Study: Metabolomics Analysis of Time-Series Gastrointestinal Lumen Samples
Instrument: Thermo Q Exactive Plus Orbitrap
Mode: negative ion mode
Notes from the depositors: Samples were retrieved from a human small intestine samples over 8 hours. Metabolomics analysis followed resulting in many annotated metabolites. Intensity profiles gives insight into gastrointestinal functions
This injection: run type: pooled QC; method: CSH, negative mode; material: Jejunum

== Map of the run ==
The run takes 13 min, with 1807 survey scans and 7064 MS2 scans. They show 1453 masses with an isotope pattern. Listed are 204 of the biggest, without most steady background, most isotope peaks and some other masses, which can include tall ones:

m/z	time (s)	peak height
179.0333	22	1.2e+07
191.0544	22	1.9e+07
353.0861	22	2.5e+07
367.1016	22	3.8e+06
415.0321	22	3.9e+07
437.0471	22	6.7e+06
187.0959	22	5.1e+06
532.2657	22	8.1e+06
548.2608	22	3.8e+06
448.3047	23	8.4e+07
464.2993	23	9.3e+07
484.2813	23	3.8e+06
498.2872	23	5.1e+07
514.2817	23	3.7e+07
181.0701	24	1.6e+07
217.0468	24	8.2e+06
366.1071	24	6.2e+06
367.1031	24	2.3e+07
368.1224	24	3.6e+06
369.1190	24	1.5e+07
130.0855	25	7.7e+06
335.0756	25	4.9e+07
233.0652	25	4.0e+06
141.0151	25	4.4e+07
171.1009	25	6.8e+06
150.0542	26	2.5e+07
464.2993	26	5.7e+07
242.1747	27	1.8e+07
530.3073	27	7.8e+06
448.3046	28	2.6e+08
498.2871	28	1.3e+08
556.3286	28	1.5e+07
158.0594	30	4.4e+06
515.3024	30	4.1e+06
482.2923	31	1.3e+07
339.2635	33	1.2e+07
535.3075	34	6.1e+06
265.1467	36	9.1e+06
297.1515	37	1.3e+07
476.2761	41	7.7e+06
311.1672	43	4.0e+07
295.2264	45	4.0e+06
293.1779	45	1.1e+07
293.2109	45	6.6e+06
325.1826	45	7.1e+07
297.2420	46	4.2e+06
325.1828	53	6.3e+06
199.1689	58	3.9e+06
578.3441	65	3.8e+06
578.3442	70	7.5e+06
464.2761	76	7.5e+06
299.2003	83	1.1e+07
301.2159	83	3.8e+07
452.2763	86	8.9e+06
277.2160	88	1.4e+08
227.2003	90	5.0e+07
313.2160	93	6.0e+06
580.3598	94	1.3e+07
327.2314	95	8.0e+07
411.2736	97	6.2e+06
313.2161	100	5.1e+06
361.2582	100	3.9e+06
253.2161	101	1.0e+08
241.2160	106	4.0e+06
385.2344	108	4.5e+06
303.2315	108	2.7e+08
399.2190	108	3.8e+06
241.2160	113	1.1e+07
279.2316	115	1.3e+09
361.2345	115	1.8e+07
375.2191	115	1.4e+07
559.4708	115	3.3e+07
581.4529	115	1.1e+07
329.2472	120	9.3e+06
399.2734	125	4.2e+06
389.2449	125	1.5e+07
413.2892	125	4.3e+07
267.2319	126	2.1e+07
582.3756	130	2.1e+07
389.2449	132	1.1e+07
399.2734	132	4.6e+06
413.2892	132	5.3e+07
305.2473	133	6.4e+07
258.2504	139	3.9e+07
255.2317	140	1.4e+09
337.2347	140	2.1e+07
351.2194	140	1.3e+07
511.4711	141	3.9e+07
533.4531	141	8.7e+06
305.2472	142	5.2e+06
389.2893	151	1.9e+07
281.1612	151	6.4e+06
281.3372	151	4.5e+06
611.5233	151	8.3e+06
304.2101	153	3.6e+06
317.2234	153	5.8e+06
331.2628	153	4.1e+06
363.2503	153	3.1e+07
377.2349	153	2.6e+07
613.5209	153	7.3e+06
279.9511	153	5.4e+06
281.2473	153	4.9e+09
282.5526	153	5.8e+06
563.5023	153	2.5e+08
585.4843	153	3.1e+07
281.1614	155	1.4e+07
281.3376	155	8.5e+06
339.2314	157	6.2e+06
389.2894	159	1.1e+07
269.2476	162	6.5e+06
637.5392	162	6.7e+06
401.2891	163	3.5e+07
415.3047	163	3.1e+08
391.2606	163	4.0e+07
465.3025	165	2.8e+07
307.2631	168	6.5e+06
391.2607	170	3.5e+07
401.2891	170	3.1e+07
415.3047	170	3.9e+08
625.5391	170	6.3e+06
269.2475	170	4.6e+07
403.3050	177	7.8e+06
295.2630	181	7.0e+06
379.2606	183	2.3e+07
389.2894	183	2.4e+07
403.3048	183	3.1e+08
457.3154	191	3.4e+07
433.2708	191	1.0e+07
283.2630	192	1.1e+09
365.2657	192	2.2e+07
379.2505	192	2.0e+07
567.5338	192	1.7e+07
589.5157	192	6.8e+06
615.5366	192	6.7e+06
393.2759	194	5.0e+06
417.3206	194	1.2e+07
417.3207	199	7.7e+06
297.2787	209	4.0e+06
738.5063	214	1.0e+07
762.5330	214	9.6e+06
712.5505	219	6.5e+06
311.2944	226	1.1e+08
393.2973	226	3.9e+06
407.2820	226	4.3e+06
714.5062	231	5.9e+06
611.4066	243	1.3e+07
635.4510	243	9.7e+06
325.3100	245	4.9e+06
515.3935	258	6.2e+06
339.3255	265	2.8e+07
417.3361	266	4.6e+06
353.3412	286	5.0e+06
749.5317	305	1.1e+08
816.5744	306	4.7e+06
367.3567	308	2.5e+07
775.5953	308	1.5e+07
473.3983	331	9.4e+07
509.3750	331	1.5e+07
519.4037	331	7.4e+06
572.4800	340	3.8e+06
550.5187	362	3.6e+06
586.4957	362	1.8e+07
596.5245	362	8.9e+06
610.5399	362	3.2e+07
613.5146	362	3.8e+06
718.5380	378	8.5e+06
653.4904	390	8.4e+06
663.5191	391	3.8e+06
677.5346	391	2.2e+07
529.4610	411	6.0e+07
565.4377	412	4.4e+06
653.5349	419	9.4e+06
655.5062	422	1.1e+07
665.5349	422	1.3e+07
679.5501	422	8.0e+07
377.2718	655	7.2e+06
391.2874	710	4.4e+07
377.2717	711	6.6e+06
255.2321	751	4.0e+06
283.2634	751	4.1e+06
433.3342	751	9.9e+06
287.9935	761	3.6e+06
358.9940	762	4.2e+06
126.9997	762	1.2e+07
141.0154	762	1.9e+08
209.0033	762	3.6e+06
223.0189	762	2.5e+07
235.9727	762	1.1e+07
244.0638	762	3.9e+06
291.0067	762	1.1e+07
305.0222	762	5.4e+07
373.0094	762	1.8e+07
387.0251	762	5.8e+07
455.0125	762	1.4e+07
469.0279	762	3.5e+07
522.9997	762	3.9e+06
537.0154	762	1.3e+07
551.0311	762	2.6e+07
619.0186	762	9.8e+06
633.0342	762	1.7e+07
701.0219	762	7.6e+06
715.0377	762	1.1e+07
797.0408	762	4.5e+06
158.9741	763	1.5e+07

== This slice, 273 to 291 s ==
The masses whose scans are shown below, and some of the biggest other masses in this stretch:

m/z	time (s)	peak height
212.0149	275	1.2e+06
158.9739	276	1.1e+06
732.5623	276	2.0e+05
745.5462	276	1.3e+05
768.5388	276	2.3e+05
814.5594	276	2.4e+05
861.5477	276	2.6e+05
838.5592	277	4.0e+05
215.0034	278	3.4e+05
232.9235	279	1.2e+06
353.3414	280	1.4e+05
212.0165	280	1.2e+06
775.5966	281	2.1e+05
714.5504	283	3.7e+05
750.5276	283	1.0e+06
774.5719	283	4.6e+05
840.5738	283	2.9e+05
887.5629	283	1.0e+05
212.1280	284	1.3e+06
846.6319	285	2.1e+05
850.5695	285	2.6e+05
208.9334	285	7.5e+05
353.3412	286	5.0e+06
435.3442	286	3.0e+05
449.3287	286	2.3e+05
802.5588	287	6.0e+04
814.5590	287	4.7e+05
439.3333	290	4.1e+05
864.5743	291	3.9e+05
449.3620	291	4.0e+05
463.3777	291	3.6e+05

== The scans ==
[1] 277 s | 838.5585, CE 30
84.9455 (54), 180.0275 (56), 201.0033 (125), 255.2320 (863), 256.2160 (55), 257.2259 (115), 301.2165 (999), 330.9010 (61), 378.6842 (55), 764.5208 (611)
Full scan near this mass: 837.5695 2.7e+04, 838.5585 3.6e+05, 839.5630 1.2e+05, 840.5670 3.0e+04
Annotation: The fragments point to phosphatidylcholine: PC 16:0_20:5, C44H78NO8P, [M+CH3COO]-.
Assigned peaks: 201.0033: C7H5O7- | 255.2320: C16H31O2- | 257.2259: C19H29- | 301.2165: C20H29O2- | 764.5208: C43H75NO8P- (C3H6O2 lost)

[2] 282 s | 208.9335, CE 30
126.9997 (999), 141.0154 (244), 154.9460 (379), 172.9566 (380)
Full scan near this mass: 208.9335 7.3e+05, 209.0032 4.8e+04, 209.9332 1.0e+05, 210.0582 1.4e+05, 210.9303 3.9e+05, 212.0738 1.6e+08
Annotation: Likely inorganic or metal-containing ion. This scan alone may not settle the call. Estimated probability 0.78.

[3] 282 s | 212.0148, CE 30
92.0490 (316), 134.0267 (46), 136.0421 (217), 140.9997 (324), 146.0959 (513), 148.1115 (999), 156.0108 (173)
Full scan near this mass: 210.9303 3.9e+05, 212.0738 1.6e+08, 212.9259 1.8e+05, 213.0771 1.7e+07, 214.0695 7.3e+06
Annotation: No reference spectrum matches. Formula: undetermined. The spectrum may be mixed.

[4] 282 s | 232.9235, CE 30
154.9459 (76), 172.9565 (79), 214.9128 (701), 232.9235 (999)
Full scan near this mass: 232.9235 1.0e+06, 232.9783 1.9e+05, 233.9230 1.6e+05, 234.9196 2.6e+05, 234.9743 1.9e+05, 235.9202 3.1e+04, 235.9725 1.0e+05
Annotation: Likely inorganic or metal-containing ion. Estimated probability 0.80.

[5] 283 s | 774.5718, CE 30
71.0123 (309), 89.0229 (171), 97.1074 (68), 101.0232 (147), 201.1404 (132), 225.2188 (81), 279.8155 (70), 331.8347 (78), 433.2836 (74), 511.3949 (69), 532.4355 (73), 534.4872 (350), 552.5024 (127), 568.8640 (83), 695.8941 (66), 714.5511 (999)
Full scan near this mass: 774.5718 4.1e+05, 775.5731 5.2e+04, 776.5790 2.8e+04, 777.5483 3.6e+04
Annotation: Ion C42H80NO11-, likely [M+CH3COO]- of C40H77NO9; structure open. Estimated probability 0.81. Likely class: Sphingolipids. This scan alone may not settle the call.
Assigned peaks: 101.0232: C4H5O3- | 511.3949: C30H55O6- | 534.4872: C34H64NO3- | 714.5511: C40H76NO9- (C2H4O2 lost)

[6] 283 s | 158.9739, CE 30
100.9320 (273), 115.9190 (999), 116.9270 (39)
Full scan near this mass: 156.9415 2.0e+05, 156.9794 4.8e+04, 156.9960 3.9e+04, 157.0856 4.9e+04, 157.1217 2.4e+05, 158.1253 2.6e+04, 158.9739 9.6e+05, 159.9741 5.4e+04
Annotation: Likely inorganic or metal-containing ion. Estimated probability 0.80.

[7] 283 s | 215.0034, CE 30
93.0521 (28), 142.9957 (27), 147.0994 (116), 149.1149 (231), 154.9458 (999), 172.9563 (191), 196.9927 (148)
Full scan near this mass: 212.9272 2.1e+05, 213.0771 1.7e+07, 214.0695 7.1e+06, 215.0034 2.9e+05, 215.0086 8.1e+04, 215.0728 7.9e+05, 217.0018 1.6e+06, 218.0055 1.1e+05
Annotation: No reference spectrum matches. Candidate ion formulas, none certain: C8H8ClN2OS-, score 0.41; C10H9Cl2O-, score 0.32. The spectrum may be mixed.

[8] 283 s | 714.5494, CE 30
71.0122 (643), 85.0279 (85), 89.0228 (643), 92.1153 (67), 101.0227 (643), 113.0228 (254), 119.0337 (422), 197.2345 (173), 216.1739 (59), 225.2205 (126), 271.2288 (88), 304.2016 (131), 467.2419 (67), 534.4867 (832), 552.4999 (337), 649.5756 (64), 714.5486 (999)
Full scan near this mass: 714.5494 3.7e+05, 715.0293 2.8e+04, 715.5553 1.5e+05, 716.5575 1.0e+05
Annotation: Comes out with scan 5, and the two masses fit one molecule, C40H77NO9, as [M+CH3COO]- there and [M-H]- here. So this ion is probably C40H76NO9-.

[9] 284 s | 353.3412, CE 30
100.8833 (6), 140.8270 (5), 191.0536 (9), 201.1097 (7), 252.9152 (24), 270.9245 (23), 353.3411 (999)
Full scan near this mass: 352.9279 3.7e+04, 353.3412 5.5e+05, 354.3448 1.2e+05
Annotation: Tentative composition C23H45O2-. This scan alone may not settle the call.

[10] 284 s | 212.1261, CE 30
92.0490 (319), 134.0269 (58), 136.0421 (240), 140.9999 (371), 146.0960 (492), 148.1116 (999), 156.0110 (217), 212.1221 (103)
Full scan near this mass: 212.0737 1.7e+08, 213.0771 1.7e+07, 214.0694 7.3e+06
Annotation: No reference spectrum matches. Formula: undetermined. The spectrum may be mixed.

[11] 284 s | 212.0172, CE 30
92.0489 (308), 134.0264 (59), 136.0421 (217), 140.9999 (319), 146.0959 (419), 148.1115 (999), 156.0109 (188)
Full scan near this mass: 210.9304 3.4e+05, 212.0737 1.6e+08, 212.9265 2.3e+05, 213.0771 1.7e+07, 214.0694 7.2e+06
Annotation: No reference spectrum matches. Formula: undetermined. The spectrum may be mixed.

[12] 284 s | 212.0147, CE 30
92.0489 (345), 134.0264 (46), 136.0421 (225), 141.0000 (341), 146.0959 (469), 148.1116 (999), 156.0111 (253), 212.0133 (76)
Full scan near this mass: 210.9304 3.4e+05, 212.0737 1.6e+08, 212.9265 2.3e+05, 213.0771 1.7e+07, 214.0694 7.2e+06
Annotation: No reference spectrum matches. Formula: undetermined. The spectrum may be mixed.

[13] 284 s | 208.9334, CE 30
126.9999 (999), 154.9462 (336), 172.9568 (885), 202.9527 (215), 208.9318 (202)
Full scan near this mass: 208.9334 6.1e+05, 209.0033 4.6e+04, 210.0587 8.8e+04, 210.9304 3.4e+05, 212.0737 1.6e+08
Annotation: Likely inorganic or metal-containing ion. This scan alone may not settle the call. Estimated probability 0.78.

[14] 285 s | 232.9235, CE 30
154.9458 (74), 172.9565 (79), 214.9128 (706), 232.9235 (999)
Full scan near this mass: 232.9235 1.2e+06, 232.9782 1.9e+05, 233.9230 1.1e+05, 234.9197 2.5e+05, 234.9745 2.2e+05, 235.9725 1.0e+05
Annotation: Likely inorganic or metal-containing ion. Estimated probability 0.80.

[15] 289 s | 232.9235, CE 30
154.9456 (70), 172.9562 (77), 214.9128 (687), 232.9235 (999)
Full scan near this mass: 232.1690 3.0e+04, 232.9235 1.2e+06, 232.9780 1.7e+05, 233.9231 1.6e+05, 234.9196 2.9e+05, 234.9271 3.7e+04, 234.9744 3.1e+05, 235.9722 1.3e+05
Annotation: Likely inorganic or metal-containing ion. Estimated probability 0.80.

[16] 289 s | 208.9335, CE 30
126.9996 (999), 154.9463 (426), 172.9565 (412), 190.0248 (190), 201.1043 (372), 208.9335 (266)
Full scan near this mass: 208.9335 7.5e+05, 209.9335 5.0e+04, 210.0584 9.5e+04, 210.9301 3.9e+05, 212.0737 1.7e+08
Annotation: Tentative composition C7H4Cl3O-. This scan alone may not settle the call.

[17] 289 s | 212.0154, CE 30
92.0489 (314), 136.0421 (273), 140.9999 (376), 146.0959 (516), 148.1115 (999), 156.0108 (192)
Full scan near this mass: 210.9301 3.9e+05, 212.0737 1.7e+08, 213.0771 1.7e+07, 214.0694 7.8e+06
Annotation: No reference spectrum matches. Formula: undetermined. The spectrum may be mixed.

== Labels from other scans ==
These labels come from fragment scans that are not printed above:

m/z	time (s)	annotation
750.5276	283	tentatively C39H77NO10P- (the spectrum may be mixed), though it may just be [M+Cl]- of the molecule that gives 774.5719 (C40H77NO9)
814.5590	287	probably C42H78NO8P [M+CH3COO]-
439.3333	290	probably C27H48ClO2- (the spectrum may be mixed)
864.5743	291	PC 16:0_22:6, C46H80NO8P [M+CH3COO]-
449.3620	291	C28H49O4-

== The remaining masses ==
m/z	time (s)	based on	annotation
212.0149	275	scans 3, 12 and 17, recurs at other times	not assigned (perhaps background, or a peak's tail)
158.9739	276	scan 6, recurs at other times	probably an inorganic or metal-containing ion (perhaps background, or a peak's tail)
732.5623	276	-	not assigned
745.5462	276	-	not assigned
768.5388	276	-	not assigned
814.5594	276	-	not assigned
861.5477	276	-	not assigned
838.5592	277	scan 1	PC 16:0_20:5, C44H78NO8P [M+CH3COO]-
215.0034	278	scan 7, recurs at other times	not assigned (perhaps background, or a peak's tail)
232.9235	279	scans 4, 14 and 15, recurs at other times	probably an inorganic or metal-containing ion (perhaps background, or a peak's tail)
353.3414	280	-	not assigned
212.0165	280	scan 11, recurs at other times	not assigned (perhaps background, or a peak's tail)
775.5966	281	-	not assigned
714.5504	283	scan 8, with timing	probably [M-H]- of the molecule that gives 774.5719 (C40H77NO9)
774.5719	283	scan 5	probably C40H77NO9 [M+CH3COO]-
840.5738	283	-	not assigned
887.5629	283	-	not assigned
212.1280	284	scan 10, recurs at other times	not assigned (perhaps background, or a peak's tail)
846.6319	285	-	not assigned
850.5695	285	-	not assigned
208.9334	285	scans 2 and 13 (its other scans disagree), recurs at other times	probably an inorganic or metal-containing ion (perhaps background, or a peak's tail)
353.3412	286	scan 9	tentatively C23H45O2-
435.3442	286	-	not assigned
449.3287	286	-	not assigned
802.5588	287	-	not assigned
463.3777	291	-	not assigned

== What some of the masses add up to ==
- At 283 s, 2 masses probably come from one molecule, C40H77NO9: 774.5719 [M+CH3COO]- and 714.5504 [M-H]-.